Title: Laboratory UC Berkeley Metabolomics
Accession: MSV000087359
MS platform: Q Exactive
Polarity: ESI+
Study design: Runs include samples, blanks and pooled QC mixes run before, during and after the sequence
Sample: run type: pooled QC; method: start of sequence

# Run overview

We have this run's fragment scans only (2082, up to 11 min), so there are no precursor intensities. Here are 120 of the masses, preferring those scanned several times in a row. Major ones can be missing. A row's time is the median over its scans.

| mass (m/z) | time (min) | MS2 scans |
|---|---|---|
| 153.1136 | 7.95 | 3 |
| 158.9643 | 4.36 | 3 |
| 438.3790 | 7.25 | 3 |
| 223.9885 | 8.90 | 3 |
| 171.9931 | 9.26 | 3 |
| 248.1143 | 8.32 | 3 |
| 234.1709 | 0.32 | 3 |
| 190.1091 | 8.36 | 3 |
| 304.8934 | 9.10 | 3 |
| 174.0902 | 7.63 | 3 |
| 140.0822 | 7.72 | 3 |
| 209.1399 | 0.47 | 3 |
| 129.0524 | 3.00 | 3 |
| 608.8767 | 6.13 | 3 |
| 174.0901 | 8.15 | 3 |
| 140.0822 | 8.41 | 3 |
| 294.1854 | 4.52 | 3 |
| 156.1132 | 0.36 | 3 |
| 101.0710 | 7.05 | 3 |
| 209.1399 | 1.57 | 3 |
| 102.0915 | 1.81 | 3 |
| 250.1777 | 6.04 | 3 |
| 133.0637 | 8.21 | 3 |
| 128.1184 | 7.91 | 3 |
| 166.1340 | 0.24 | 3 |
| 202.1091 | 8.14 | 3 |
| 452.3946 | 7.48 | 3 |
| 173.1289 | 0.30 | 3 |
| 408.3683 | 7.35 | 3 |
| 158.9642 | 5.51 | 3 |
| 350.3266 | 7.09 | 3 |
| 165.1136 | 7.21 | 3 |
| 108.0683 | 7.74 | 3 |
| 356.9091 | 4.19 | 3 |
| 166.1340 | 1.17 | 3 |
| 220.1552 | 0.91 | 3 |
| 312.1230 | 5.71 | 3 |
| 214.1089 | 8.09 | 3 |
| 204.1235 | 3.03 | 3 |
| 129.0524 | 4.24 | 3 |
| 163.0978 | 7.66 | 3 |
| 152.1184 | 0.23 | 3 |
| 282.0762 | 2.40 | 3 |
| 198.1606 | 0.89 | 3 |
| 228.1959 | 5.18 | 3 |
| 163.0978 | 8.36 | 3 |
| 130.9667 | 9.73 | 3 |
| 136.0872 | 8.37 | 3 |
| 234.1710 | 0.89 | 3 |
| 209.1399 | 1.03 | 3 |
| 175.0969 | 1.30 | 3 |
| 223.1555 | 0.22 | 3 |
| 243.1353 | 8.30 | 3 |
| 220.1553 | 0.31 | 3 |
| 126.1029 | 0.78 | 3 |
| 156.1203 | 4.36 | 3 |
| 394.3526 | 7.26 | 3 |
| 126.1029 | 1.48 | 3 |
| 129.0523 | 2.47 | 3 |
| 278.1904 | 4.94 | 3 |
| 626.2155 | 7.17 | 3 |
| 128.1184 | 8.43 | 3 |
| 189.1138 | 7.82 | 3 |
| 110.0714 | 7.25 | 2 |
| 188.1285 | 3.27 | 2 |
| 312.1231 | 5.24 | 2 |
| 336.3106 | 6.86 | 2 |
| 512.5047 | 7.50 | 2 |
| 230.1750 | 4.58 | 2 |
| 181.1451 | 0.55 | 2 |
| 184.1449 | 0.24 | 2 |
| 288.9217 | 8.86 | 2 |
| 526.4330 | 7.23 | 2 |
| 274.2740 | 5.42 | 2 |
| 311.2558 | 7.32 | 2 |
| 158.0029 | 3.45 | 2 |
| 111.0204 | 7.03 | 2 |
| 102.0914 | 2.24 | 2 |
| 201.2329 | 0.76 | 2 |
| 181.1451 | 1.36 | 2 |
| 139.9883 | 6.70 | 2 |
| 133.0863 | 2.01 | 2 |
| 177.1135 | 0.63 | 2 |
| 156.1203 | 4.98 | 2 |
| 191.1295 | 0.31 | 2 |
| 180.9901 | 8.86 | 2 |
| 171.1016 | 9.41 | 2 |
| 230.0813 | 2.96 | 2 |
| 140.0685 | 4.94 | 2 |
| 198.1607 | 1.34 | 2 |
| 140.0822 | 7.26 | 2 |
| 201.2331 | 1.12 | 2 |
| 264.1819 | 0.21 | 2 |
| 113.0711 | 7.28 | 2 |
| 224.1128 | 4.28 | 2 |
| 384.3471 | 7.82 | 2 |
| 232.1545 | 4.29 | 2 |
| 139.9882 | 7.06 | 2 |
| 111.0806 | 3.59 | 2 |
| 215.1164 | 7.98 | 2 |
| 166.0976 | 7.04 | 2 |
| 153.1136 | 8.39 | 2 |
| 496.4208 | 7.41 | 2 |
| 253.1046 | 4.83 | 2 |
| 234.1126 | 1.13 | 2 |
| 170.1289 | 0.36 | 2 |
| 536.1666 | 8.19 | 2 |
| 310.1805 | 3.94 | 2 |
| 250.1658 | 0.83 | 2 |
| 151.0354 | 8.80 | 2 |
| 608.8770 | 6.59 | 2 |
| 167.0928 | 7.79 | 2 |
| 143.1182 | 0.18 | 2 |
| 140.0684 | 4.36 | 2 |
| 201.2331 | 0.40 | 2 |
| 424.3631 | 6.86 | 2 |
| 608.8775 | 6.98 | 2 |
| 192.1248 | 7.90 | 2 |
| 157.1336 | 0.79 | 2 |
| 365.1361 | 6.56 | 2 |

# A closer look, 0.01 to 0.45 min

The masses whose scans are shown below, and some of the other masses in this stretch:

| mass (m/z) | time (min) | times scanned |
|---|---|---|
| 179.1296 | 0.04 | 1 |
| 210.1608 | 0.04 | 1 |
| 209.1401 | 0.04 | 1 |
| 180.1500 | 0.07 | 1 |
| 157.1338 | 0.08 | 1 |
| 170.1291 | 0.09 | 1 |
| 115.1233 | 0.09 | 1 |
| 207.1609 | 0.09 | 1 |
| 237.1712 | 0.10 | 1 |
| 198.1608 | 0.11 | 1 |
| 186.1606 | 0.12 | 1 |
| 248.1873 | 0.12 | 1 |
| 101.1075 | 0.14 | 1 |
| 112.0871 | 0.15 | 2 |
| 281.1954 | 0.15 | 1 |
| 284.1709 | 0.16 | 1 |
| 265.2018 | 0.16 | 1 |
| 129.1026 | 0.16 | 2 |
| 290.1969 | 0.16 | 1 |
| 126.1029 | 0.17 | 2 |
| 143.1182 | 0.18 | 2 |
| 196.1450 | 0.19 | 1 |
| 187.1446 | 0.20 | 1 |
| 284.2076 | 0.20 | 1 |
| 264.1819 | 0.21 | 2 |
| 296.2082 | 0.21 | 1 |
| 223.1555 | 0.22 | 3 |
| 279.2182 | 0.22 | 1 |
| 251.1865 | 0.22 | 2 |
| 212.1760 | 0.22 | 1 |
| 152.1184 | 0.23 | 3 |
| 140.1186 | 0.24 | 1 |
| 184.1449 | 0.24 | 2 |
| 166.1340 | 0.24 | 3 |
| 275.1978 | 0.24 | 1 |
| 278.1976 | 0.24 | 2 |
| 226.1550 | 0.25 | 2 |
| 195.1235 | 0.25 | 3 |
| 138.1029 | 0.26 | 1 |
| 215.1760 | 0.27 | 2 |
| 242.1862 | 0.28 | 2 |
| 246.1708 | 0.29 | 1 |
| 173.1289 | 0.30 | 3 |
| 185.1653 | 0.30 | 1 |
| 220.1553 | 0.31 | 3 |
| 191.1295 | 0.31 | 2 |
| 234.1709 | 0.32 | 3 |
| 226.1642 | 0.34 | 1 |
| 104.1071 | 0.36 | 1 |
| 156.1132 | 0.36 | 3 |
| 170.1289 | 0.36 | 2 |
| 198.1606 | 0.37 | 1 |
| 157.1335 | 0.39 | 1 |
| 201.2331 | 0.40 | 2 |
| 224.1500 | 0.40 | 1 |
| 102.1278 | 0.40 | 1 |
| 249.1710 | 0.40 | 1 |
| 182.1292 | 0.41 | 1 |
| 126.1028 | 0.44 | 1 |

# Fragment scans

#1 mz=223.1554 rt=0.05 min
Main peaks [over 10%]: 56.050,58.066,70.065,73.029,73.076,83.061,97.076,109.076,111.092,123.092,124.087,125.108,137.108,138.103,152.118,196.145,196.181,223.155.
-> Level 4: C11H19N4O+.
Peak formulas, by exact mass: m/z 56.050 C3H6N+ (loss of C8H13N3O); m/z 58.066 C3H8N+ (loss of C8H11N3O); m/z 70.065 C4H8N+ (loss of C7H11N3O); m/z 73.076 C3H9N2+ (loss of C8H10N2O); m/z 83.061 C4H7N2+ (loss of C7H12N2O); m/z 97.076 C5H9N2+ (loss of C6H10N2O); m/z 109.076 C6H9N2+ (loss of C5H10N2O); m/z 111.092 C6H11N2+ (loss of C5H8N2O); m/z 123.092 C7H11N2+ (loss of C4H8N2O); m/z 124.087 C6H10N3+ (loss of C5H9NO); m/z 125.108 C7H13N2+ (loss of C4H6N2O); m/z 137.108 C8H13N2+ (loss of C3H6N2O); m/z 138.103 C7H12N3+ (loss of C4H7NO); m/z 152.118 C8H14N3+ (loss of C3H5NO); m/z 196.145 C10H18N3O+ (loss of HCN); m/z 223.155 precursor

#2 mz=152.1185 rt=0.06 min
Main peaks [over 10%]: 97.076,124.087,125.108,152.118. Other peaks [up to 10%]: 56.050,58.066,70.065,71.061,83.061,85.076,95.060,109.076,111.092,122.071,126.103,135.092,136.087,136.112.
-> Ion formula C8H14N3+; adduct and structure open. (p = 0.99).
Peak formulas, by exact mass: m/z 56.050 C3H6N+ (loss of C5H8N2); m/z 58.066 C3H8N+ (loss of C5H6N2); m/z 70.065 C4H8N+ (loss of C4H6N2); m/z 71.061 C3H7N2+ (loss of C5H7N); m/z 83.061 C4H7N2+ (loss of C4H7N); m/z 85.076 C4H9N2+ (loss of C4H5N); m/z 95.060 C5H7N2+ (loss of C3H7N); m/z 97.076 C5H9N2+ (loss of C3H5N); m/z 109.076 C6H9N2+ (loss of C2H5N); m/z 111.092 C6H11N2+ (loss of C2H3N); m/z 122.071 C6H8N3+ (loss of C2H6); m/z 124.087 C6H10N3+ (loss of C2H4); m/z 125.108 C7H13N2+ (loss of HCN); m/z 126.103 C6H12N3+ (loss of C2H2); m/z 135.092 C8H11N2+ (loss of NH3); m/z 136.087 C7H10N3+ (loss of CH4); m/z 152.118 precursor

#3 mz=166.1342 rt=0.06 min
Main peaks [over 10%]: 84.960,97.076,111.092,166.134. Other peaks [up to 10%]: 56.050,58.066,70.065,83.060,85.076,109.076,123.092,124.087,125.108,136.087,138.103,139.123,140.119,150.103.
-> Ion formula C9H16N3+; adduct and structure open. (p = 0.98).
Peak formulas, by exact mass: m/z 56.050 C3H6N+ (loss of C6H10N2); m/z 58.066 C3H8N+ (loss of C6H8N2); m/z 70.065 C4H8N+ (loss of C5H8N2); m/z 83.060 C4H7N2+ (loss of C5H9N); m/z 85.076 C4H9N2+ (loss of C5H7N); m/z 97.076 C5H9N2+ (loss of C4H7N); m/z 109.076 C6H9N2+ (loss of C3H7N); m/z 111.092 C6H11N2+ (loss of C3H5N); m/z 123.092 C7H11N2+ (loss of C2H5N); m/z 124.087 C6H10N3+ (loss of C3H6); m/z 125.108 C7H13N2+ (loss of C2H3N); m/z 136.087 C7H10N3+ (loss of C2H6); m/z 138.103 C7H12N3+ (loss of C2H4); m/z 139.123 C8H15N2+ (loss of HCN); m/z 140.119 C7H14N3+ (loss of C2H2); m/z 150.103 C8H12N3+ (loss of CH4); m/z 166.134 precursor

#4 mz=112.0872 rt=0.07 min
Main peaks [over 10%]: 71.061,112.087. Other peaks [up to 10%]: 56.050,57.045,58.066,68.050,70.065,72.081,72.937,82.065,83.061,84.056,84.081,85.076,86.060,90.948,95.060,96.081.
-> Ion formula C5H10N3+; adduct and structure open. (p = 1.00).
Peak formulas, by exact mass: m/z 56.050 C3H6N+ (loss of C2H4N2); m/z 57.045 C2H5N2+ (loss of C3H5N); m/z 58.066 C3H8N+ (loss of C2H2N2); m/z 68.050 C4H6N+ (loss of CH4N2); m/z 70.065 C4H8N+ (loss of CH2N2); m/z 71.061 C3H7N2+ (loss of C2H3N); m/z 72.081 C4H10N+ (loss of CN2); m/z 83.061 C4H7N2+ (loss of CH3N); m/z 84.056 C3H6N3+ (loss of C2H4); m/z 85.076 C4H9N2+ (loss of HCN); m/z 95.060 C5H7N2+ (loss of NH3); m/z 112.087 precursor

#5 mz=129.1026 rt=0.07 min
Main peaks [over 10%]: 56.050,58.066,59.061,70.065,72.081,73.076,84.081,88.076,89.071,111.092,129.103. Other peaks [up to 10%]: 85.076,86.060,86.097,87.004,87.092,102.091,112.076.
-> Ion formula C6H13N2O+; adduct and structure open. (p = 0.99).
Peak formulas, by exact mass: m/z 56.050 C3H6N+ (loss of C3H7NO); m/z 58.066 C3H8N+ (loss of C3H5NO); m/z 59.061 C2H7N2+ (loss of C4H6O); m/z 70.065 C4H8N+ (loss of C2H5NO); m/z 72.081 C4H10N+ (loss of C2H3NO); m/z 73.076 C3H9N2+ (loss of C3H4O); m/z 84.081 C5H10N+ (loss of CH3NO); m/z 85.076 C4H9N2+ (loss of C2H4O); m/z 86.060 C4H8NO+ (loss of C2H5N); m/z 86.097 C5H12N+ (loss of HNCO); m/z 87.092 C4H11N2+ (loss of C2H2O); m/z 88.076 C4H10NO+ (loss of C2H3N); m/z 89.071 C3H9N2O+ (loss of C3H4); m/z 102.091 C5H12NO+ (loss of HCN); m/z 111.092 C6H11N2+ (loss of H2O); m/z 112.076 C6H10NO+ (loss of NH3); m/z 129.103 precursor

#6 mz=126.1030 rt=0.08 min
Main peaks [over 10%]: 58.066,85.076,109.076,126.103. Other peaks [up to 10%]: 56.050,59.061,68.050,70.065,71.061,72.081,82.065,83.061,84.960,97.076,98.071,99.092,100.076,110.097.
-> Ion formula probably C6H12N3+. (p = 0.74).
Peak formulas, by exact mass: m/z 56.050 C3H6N+ (loss of C3H6N2); m/z 58.066 C3H8N+ (loss of C3H4N2); m/z 59.061 C2H7N2+ (loss of C4H5N); m/z 68.050 C4H6N+ (loss of C2H6N2); m/z 70.065 C4H8N+ (loss of C2H4N2); m/z 71.061 C3H7N2+ (loss of C3H5N); m/z 72.081 C4H10N+ (loss of C2H2N2); m/z 82.065 C5H8N+ (loss of CH4N2); m/z 83.061 C4H7N2+ (loss of C2H5N); m/z 85.076 C4H9N2+ (loss of C2H3N); m/z 97.076 C5H9N2+ (loss of CH3N); m/z 98.071 C4H8N3+ (loss of C2H4); m/z 99.092 C5H11N2+ (loss of HCN); m/z 109.076 C6H9N2+ (loss of NH3); m/z 126.103 precursor

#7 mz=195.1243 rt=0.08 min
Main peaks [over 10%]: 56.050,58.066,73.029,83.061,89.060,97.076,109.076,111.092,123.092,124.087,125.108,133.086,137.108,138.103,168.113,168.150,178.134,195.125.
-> Losses from the precursor: HCN to 168.113. Low-mass fragments fit 168.113 C8H14N3O+, 138.103 C7H12N3+, 137.108 C8H13N2+, 133.086 C6H13O3+, 125.108 C7H13N2+, 124.087 C6H10N3+, 123.092 C7H11N2+, 111.092 C6H11N2+, 109.076 C6H9N2+, 97.076 C5H9N2+, 89.060 C4H9O2+, 83.061 C4H7N2+, 58.066 C3H8N+, 56.050 C3H6N+.

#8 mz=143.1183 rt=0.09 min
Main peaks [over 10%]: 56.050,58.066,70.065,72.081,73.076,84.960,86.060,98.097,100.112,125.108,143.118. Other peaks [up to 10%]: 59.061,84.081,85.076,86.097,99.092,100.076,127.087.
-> Ion formula probably C7H15N2O+. (p = 0.79).
Peak formulas, by exact mass: m/z 56.050 C3H6N+ (loss of C4H9NO); m/z 58.066 C3H8N+ (loss of C4H7NO); m/z 59.061 C2H7N2+ (loss of C5H8O); m/z 70.065 C4H8N+ (loss of C3H7NO); m/z 72.081 C4H10N+ (loss of C3H5NO); m/z 73.076 C3H9N2+ (loss of C4H6O); m/z 84.081 C5H10N+ (loss of C2H5NO); m/z 85.076 C4H9N2+ (loss of C3H6O); m/z 86.060 C4H8NO+ (loss of C3H7N); m/z 86.097 C5H12N+ (loss of C2H3NO); m/z 98.097 C6H12N+ (loss of CH3NO); m/z 99.092 C5H11N2+ (loss of C2H4O); m/z 100.076 C5H10NO+ (loss of C2H5N); m/z 100.112 C6H14N+ (loss of HNCO); m/z 125.108 C7H13N2+ (loss of H2O); m/z 127.087 C6H11N2O+ (loss of CH4); m/z 143.118 precursor

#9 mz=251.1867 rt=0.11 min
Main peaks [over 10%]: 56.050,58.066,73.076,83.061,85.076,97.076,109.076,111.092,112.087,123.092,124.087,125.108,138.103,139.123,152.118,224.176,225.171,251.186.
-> Ion formula C13H23N4O+; adduct and structure open. Another ion of the same compound would help confirm this. (p = 0.93).
Peak formulas, by exact mass: m/z 56.050 C3H6N+ (loss of C10H17N3O); m/z 58.066 C3H8N+ (loss of C10H15N3O); m/z 73.076 C3H9N2+ (loss of C10H14N2O); m/z 83.061 C4H7N2+ (loss of C9H16N2O); m/z 85.076 C4H9N2+ (loss of C9H14N2O); m/z 97.076 C5H9N2+ (loss of C8H14N2O); m/z 109.076 C6H9N2+ (loss of C7H14N2O); m/z 111.092 C6H11N2+ (loss of C7H12N2O); m/z 112.087 C5H10N3+ (loss of C8H13NO); m/z 123.092 C7H11N2+ (loss of C6H12N2O); m/z 124.087 C6H10N3+ (loss of C7H13NO); m/z 125.108 C7H13N2+ (loss of C6H10N2O); m/z 138.103 C7H12N3+ (loss of C6H11NO); m/z 139.123 C8H15N2+ (loss of C5H8N2O); m/z 152.118 C8H14N3+ (loss of C5H9NO); m/z 224.176 C12H22N3O+ (loss of HCN); m/z 225.171 C11H21N4O+ (loss of C2H2); m/z 251.186 precursor

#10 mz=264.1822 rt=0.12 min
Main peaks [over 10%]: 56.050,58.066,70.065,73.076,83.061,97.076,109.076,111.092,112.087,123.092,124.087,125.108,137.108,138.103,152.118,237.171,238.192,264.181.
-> Precursor ion composition C13H22N5O+; no structure assigned.
Peak formulas, by exact mass: m/z 56.050 C3H6N+; m/z 58.066 C3H8N+; m/z 70.065 C4H8N+ (loss of C9H14N4O); m/z 73.076 C3H9N2+ (loss of C10H13N3O); m/z 83.061 C4H7N2+ (loss of C9H15N3O); m/z 97.076 C5H9N2+ (loss of C8H13N3O); m/z 109.076 C6H9N2+ (loss of C7H13N3O); m/z 111.092 C6H11N2+ (loss of C7H11N3O); m/z 112.087 C5H10N3+ (loss of C8H12N2O); m/z 123.092 C7H11N2+ (loss of C6H11N3O); m/z 124.087 C6H10N3+ (loss of C7H12N2O); m/z 125.108 C7H13N2+ (loss of C6H9N3O); m/z 137.108 C8H13N2+ (loss of C5H9N3O); m/z 138.103 C7H12N3+ (loss of C6H10N2O); m/z 152.118 C8H14N3+ (loss of C5H8N2O); m/z 237.171 C12H21N4O+ (loss of HCN); m/z 264.181 precursor

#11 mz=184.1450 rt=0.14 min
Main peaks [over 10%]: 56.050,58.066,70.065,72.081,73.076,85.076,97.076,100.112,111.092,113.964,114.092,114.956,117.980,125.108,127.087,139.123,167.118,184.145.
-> Ion formula probably C9H18N3O+. Another ion of the same compound would help confirm this. (p = 0.56).
Peak formulas, by exact mass: m/z 56.050 C3H6N+ (loss of C6H12N2O); m/z 58.066 C3H8N+ (loss of C6H10N2O); m/z 70.065 C4H8N+ (loss of C5H10N2O); m/z 72.081 C4H10N+ (loss of C5H8N2O); m/z 73.076 C3H9N2+ (loss of C6H9NO); m/z 85.076 C4H9N2+ (loss of C5H9NO); m/z 97.076 C5H9N2+ (loss of C4H9NO); m/z 100.112 C6H14N+ (loss of C3H4N2O); m/z 111.092 C6H11N2+ (loss of C3H7NO); m/z 114.092 C6H12NO+ (loss of C3H6N2); m/z 125.108 C7H13N2+ (loss of C2H5NO); m/z 127.087 C6H11N2O+ (loss of C3H7N); m/z 139.123 C8H15N2+ (loss of CH3NO); m/z 167.118 C9H15N2O+ (loss of NH3); m/z 184.145 precursor

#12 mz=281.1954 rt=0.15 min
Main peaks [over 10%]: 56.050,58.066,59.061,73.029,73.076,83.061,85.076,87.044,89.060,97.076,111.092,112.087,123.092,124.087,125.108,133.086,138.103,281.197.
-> Low-mass fragments fit 133.086 C6H13O3+, 125.108 C7H13N2+, 124.087 C6H10N3+, 123.092 C7H11N2+, 112.087 C5H10N3+, 111.092 C6H11N2+, 97.076 C5H9N2+, 89.060 C4H9O2+, 85.076 C4H9N2+, 83.061 C4H7N2+, 73.076 C3H9N2+, 73.029 C3H5O2+, 59.061 C2H7N2+, 58.066 C3H8N+, 56.050 C3H6N+.

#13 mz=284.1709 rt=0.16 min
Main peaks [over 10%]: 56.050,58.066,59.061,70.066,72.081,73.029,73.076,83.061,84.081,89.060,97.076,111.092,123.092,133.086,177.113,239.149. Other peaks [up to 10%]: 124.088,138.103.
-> Losses from the precursor: CH3NO to 239.149. Low-mass fragments fit 133.086 C6H13O3+, 123.092 C7H11N2+, 111.092 C6H11N2+, 97.076 C5H9N2+, 89.060 C4H9O2+, 84.081 C5H10N+, 83.061 C4H7N2+, 73.076 C3H9N2+, 73.029 C3H5O2+, 72.081 C4H10N+, 70.066 C4H8N+, 59.061 C2H7N2+, 58.066 C3H8N+, 56.050 C3H6N+. Candidate ion formulas, none certain: C11H26NO7+, score 0.37.

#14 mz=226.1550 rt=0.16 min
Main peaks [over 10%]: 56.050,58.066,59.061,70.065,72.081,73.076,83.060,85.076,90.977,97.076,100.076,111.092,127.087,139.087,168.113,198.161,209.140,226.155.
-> Ion formula probably C11H20N3O2+. The call may need more than this one scan. (p = 0.60).
Peak formulas, by exact mass: m/z 56.050 C3H6N+ (loss of C8H14N2O2); m/z 58.066 C3H8N+ (loss of C8H12N2O2); m/z 59.061 C2H7N2+ (loss of C9H13NO2); m/z 70.065 C4H8N+ (loss of C7H12N2O2); m/z 72.081 C4H10N+ (loss of C7H10N2O2); m/z 73.076 C3H9N2+ (loss of C8H11NO2); m/z 83.060 C4H7N2+ (loss of C7H13NO2); m/z 85.076 C4H9N2+ (loss of C7H11NO2); m/z 97.076 C5H9N2+ (loss of C6H11NO2); m/z 100.076 C5H10NO+ (loss of C6H10N2O); m/z 111.092 C6H11N2+ (loss of C5H9NO2); m/z 127.087 C6H11N2O+ (loss of C5H9NO); m/z 139.087 C7H11N2O+ (loss of C4H9NO); m/z 168.113 C8H14N3O+ (loss of C3H6O); m/z 198.161 C10H20N3O+ (loss of CO); m/z 226.155 precursor

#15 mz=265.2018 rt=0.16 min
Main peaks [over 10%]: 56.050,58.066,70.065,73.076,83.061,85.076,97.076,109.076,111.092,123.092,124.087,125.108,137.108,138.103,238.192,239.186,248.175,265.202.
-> Precursor ion composition C14H25N4O+; no structure assigned.
Peak formulas, by exact mass: m/z 56.050 C3H6N+; m/z 58.066 C3H8N+; m/z 70.065 C4H8N+ (loss of C10H17N3O); m/z 73.076 C3H9N2+ (loss of C11H16N2O); m/z 83.061 C4H7N2+ (loss of C10H18N2O); m/z 85.076 C4H9N2+ (loss of C10H16N2O); m/z 97.076 C5H9N2+ (loss of C9H16N2O); m/z 109.076 C6H9N2+ (loss of C8H16N2O); m/z 111.092 C6H11N2+ (loss of C8H14N2O); m/z 123.092 C7H11N2+ (loss of C7H14N2O); m/z 124.087 C6H10N3+ (loss of C8H15NO); m/z 125.108 C7H13N2+ (loss of C7H12N2O); m/z 137.108 C8H13N2+ (loss of C6H12N2O); m/z 138.103 C7H12N3+ (loss of C7H13NO); m/z 238.192 C13H24N3O+ (loss of HCN); m/z 239.186 C12H23N4O+ (loss of C2H2); m/z 248.175 C14H22N3O+ (loss of NH3); m/z 265.202 precursor

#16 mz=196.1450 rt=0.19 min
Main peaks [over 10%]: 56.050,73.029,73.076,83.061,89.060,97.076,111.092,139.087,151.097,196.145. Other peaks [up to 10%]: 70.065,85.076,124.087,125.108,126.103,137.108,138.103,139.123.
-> Ion formula probably C10H18N3O+. The call may need more than this one scan.

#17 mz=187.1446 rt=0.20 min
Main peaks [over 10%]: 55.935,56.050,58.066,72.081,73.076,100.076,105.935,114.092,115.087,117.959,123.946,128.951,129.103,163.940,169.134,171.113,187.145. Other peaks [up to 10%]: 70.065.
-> Losses from the precursor: H2O to 169.134. Low-mass fragments fit 171.113 C8H15N2O2+, 169.134 C9H17N2O+, 129.103 C6H13N2O+, 115.087 C5H11N2O+, 114.092 C6H12NO+, 100.076 C5H10NO+, 73.076 C3H9N2+, 72.081 C4H10N+, 70.065 C4H8N+, 58.066 C3H8N+, 56.050 C3H6N+.

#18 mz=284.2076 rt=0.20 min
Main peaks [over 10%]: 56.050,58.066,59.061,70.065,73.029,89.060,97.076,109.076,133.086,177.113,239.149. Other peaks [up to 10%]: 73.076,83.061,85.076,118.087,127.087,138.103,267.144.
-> Losses from the precursor: C2H7N to 239.149. Low-mass fragments fit 138.103 C7H12N3+, 127.087 C6H11N2O+, 109.076 C6H9N2+, 97.076 C5H9N2+, 85.076 C4H9N2+, 83.061 C4H7N2+, 73.076 C3H9N2+, 73.029 C3H5O2+, 70.065 C4H8N+, 59.061 C2H7N2+, 58.066 C3H8N+, 56.050 C3H6N+.

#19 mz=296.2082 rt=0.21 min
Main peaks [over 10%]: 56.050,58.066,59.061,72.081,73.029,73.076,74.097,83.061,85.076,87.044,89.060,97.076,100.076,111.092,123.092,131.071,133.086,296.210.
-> Low-mass fragments fit 133.086 C6H13O3+, 123.092 C7H11N2+, 111.092 C6H11N2+, 97.076 C5H9N2+, 89.060 C4H9O2+, 87.044 C4H7O2+, 85.076 C4H9N2+, 83.061 C4H7N2+, 74.097 C4H12N+, 73.076 C3H9N2+, 73.029 C3H5O2+, 72.081 C4H10N+, 59.061 C2H7N2+, 58.066 C3H8N+, 56.050 C3H6N+.

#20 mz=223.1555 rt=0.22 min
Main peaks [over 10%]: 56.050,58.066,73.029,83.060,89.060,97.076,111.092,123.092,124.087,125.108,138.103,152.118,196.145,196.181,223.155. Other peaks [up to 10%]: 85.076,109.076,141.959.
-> Losses from the precursor: HCN to 196.145. Low-mass fragments fit 152.118 C8H14N3+, 138.103 C7H12N3+, 125.108 C7H13N2+, 124.087 C6H10N3+, 123.092 C7H11N2+, 111.092 C6H11N2+, 109.076 C6H9N2+, 97.076 C5H9N2+, 89.060 C4H9O2+, 85.076 C4H9N2+, 83.060 C4H7N2+, 58.066 C3H8N+, 56.050 C3H6N+.

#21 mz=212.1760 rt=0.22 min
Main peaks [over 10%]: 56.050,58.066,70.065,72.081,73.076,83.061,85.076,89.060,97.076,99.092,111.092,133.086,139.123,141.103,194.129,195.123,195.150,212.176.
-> Losses from the precursor: NH3 to 195.150. Low-mass fragments fit 141.103 C7H13N2O+, 139.123 C8H15N2+, 111.092 C6H11N2+, 99.092 C5H11N2+, 97.076 C5H9N2+, 85.076 C4H9N2+, 83.061 C4H7N2+, 73.076 C3H9N2+, 72.081 C4H10N+, 70.065 C4H8N+, 58.066 C3H8N+, 56.050 C3H6N+.

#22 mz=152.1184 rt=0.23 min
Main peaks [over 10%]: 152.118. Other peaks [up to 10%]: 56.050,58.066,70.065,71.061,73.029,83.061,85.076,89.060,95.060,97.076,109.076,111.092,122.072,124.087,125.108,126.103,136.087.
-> Ion formula C8H14N3+; adduct and structure open. (p = 0.99).
Peak formulas, by exact mass: m/z 56.050 C3H6N+ (loss of C5H8N2); m/z 58.066 C3H8N+ (loss of C5H6N2); m/z 70.065 C4H8N+ (loss of C4H6N2); m/z 71.061 C3H7N2+ (loss of C5H7N); m/z 83.061 C4H7N2+ (loss of C4H7N); m/z 85.076 C4H9N2+ (loss of C4H5N); m/z 95.060 C5H7N2+ (loss of C3H7N); m/z 97.076 C5H9N2+ (loss of C3H5N); m/z 109.076 C6H9N2+ (loss of C2H5N); m/z 111.092 C6H11N2+ (loss of C2H3N); m/z 122.072 C6H8N3+ (loss of C2H6); m/z 124.087 C6H10N3+ (loss of C2H4); m/z 125.108 C7H13N2+ (loss of HCN); m/z 126.103 C6H12N3+ (loss of C2H2); m/z 136.087 C7H10N3+ (loss of CH4); m/z 152.118 precursor

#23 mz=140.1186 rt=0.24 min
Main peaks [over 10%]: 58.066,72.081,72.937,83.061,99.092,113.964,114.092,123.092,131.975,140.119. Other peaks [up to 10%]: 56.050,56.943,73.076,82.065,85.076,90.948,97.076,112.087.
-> Ion formula probably C7H14N3+.

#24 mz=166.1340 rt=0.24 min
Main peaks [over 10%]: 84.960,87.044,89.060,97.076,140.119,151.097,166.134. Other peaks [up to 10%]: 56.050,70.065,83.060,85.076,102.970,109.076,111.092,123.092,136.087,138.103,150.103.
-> Ion formula C9H16N3+; adduct and structure open. A better scan would help confirm this.

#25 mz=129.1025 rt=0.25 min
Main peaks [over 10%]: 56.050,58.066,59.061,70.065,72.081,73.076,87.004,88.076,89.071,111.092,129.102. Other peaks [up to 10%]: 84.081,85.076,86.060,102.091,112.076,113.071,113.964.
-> Ion formula C6H13N2O+; adduct and structure open. (p = 0.99).
Peak formulas, by exact mass: m/z 56.050 C3H6N+ (loss of C3H7NO); m/z 58.066 C3H8N+ (loss of C3H5NO); m/z 59.061 C2H7N2+ (loss of C4H6O); m/z 70.065 C4H8N+ (loss of C2H5NO); m/z 72.081 C4H10N+ (loss of C2H3NO); m/z 73.076 C3H9N2+ (loss of C3H4O); m/z 84.081 C5H10N+ (loss of CH3NO); m/z 85.076 C4H9N2+ (loss of C2H4O); m/z 86.060 C4H8NO+ (loss of C2H5N); m/z 88.076 C4H10NO+ (loss of C2H3N); m/z 89.071 C3H9N2O+ (loss of C3H4); m/z 102.091 C5H12NO+ (loss of HCN); m/z 111.092 C6H11N2+ (loss of H2O); m/z 112.076 C6H10NO+ (loss of NH3); m/z 113.071 C5H9N2O+ (loss of CH4); m/z 129.102 precursor

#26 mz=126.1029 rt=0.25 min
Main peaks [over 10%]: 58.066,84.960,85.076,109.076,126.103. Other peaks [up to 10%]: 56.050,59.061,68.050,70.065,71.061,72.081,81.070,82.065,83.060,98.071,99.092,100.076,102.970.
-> Ion formula probably C6H12N3+. (p = 0.74).
Peak formulas, by exact mass: m/z 56.050 C3H6N+ (loss of C3H6N2); m/z 58.066 C3H8N+ (loss of C3H4N2); m/z 59.061 C2H7N2+ (loss of C4H5N); m/z 68.050 C4H6N+ (loss of C2H6N2); m/z 70.065 C4H8N+ (loss of C2H4N2); m/z 71.061 C3H7N2+ (loss of C3H5N); m/z 72.081 C4H10N+ (loss of C2H2N2); m/z 82.065 C5H8N+ (loss of CH4N2); m/z 83.060 C4H7N2+ (loss of C2H5N); m/z 85.076 C4H9N2+ (loss of C2H3N); m/z 98.071 C4H8N3+ (loss of C2H4); m/z 99.092 C5H11N2+ (loss of HCN); m/z 109.076 C6H9N2+ (loss of NH3); m/z 126.103 precursor

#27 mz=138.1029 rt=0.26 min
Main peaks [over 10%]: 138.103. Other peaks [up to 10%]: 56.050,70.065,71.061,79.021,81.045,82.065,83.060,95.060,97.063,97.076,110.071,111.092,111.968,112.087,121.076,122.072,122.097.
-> Ion formula probably C7H12N3+. Another ion of the same compound would help confirm this. (p = 0.58).
Peak formulas, by exact mass: m/z 56.050 C3H6N+ (loss of C4H6N2); m/z 70.065 C4H8N+ (loss of C3H4N2); m/z 71.061 C3H7N2+ (loss of C4H5N); m/z 81.045 C4H5N2+ (loss of C3H7N); m/z 82.065 C5H8N+ (loss of C2H4N2); m/z 83.060 C4H7N2+ (loss of C3H5N); m/z 95.060 C5H7N2+ (loss of C2H5N); m/z 97.076 C5H9N2+ (loss of C2H3N); m/z 110.071 C5H8N3+ (loss of C2H4); m/z 111.092 C6H11N2+ (loss of HCN); m/z 112.087 C5H10N3+ (loss of C2H2); m/z 121.076 C7H9N2+ (loss of NH3); m/z 122.072 C6H8N3+ (loss of CH4); m/z 138.103 precursor

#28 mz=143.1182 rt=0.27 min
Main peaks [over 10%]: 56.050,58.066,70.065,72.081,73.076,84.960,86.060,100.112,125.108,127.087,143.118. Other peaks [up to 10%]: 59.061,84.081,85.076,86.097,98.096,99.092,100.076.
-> C7H15N2O+; most likely C7H14N2O as [M+H]+. No structure assigned. (p = 0.79).
Peak formulas, by exact mass: m/z 56.050 C3H6N+ (loss of C4H9NO); m/z 58.066 C3H8N+ (loss of C4H7NO); m/z 59.061 C2H7N2+ (loss of C5H8O); m/z 70.065 C4H8N+ (loss of C3H7NO); m/z 72.081 C4H10N+ (loss of C3H5NO); m/z 73.076 C3H9N2+ (loss of C4H6O); m/z 84.081 C5H10N+ (loss of C2H5NO); m/z 85.076 C4H9N2+ (loss of C3H6O); m/z 86.060 C4H8NO+ (loss of C3H7N); m/z 86.097 C5H12N+ (loss of C2H3NO); m/z 98.096 C6H12N+ (loss of CH3NO); m/z 99.092 C5H11N2+ (loss of C2H4O); m/z 100.076 C5H10NO+ (loss of C2H5N); m/z 100.112 C6H14N+ (loss of HNCO); m/z 125.108 C7H13N2+ (loss of H2O); m/z 127.087 C6H11N2O+ (loss of CH4); m/z 143.118 precursor

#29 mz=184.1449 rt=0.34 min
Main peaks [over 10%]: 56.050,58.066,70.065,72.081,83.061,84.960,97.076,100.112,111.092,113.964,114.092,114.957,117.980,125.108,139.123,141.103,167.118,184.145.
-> Ion formula probably C9H18N3O+. Another ion of the same compound would help confirm this. (p = 0.61).
Peak formulas, by exact mass: m/z 56.050 C3H6N+ (loss of C6H12N2O); m/z 58.066 C3H8N+ (loss of C6H10N2O); m/z 70.065 C4H8N+ (loss of C5H10N2O); m/z 72.081 C4H10N+ (loss of C5H8N2O); m/z 83.061 C4H7N2+ (loss of C5H11NO); m/z 97.076 C5H9N2+ (loss of C4H9NO); m/z 100.112 C6H14N+ (loss of C3H4N2O); m/z 111.092 C6H11N2+ (loss of C3H7NO); m/z 114.092 C6H12NO+ (loss of C3H6N2); m/z 125.108 C7H13N2+ (loss of C2H5NO); m/z 139.123 C8H15N2+ (loss of CH3NO); m/z 141.103 C7H13N2O+ (loss of C2H5N); m/z 167.118 C9H15N2O+ (loss of NH3); m/z 184.145 precursor

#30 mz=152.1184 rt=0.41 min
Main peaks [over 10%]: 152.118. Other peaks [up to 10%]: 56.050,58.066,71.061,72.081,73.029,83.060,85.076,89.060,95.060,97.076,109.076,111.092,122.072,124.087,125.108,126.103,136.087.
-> Ion formula C8H14N3+; adduct and structure open. (p = 0.99).
Peak formulas, by exact mass: m/z 56.050 C3H6N+ (loss of C5H8N2); m/z 58.066 C3H8N+ (loss of C5H6N2); m/z 71.061 C3H7N2+ (loss of C5H7N); m/z 72.081 C4H10N+ (loss of C4H4N2); m/z 83.060 C4H7N2+ (loss of C4H7N); m/z 85.076 C4H9N2+ (loss of C4H5N); m/z 95.060 C5H7N2+ (loss of C3H7N); m/z 97.076 C5H9N2+ (loss of C3H5N); m/z 109.076 C6H9N2+ (loss of C2H5N); m/z 111.092 C6H11N2+ (loss of C2H3N); m/z 122.072 C6H8N3+ (loss of C2H6); m/z 124.087 C6H10N3+ (loss of C2H4); m/z 125.108 C7H13N2+ (loss of HCN); m/z 126.103 C6H12N3+ (loss of C2H2); m/z 136.087 C7H10N3+ (loss of CH4); m/z 152.118 precursor

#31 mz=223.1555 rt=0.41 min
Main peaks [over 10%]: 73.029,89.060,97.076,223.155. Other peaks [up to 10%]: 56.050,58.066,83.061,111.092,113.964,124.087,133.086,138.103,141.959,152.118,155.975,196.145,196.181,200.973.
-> Low-mass fragments fit 152.118 C8H14N3+, 138.103 C7H12N3+, 133.086 C6H13O3+, 124.087 C6H10N3+, 111.092 C6H11N2+, 97.076 C5H9N2+, 89.060 C4H9O2+, 83.061 C4H7N2+, 58.066 C3H8N+, 56.050 C3H6N+.

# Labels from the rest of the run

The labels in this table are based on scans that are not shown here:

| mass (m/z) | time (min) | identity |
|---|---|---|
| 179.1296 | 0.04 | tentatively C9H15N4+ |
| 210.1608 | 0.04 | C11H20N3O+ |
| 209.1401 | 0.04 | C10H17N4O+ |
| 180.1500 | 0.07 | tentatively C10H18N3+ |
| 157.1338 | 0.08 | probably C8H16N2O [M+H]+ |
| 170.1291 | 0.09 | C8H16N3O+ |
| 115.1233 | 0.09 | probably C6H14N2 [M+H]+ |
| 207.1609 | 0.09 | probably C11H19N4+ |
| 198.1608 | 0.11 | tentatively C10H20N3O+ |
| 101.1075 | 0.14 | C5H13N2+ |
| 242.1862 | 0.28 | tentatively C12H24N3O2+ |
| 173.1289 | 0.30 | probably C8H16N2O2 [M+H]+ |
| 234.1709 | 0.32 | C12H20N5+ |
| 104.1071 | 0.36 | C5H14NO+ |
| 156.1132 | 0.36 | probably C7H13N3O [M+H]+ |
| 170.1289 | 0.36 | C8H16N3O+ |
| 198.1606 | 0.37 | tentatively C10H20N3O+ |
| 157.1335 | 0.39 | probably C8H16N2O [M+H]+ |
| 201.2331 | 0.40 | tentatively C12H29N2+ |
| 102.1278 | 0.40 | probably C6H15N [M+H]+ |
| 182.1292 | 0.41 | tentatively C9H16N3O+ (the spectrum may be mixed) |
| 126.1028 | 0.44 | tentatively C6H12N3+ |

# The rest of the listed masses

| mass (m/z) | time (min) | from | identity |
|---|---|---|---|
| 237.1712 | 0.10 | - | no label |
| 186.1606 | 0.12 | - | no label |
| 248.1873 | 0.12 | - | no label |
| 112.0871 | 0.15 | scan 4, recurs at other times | C5H10N3+ (perhaps background, or a peak's tail) |
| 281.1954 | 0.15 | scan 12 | no label |
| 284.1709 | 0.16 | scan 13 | no label |
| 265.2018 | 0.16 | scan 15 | C14H25N4O+ |
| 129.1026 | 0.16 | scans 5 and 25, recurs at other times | C6H13N2O+ (perhaps background, or a peak's tail) |
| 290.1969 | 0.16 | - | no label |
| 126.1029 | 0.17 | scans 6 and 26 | tentatively C6H12N3+ |
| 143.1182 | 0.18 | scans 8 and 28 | probably C7H14N2O [M+H]+ |
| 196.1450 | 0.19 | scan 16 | tentatively C10H18N3O+ |
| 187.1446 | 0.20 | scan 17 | no label |
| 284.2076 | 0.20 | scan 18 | no label |
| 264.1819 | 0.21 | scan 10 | C13H22N5O+ |
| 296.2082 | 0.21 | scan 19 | no label |
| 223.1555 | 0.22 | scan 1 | C11H19N4O+ |
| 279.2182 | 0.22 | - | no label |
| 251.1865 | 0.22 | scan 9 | probably C13H23N4O+ |
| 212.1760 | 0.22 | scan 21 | no label |
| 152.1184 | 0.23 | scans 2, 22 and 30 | C8H14N3+ |
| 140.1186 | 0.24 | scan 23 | tentatively C7H14N3+ |
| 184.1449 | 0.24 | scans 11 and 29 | tentatively C9H18N3O+ |
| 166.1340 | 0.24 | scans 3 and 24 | C9H16N3+ |
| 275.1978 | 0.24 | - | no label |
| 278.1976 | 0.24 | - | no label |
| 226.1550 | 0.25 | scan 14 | tentatively C11H20N3O2+ |
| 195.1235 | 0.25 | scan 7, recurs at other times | no label (perhaps background, or a peak's tail) |
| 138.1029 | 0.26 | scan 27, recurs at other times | tentatively C7H12N3+ (perhaps background, or a peak's tail) |
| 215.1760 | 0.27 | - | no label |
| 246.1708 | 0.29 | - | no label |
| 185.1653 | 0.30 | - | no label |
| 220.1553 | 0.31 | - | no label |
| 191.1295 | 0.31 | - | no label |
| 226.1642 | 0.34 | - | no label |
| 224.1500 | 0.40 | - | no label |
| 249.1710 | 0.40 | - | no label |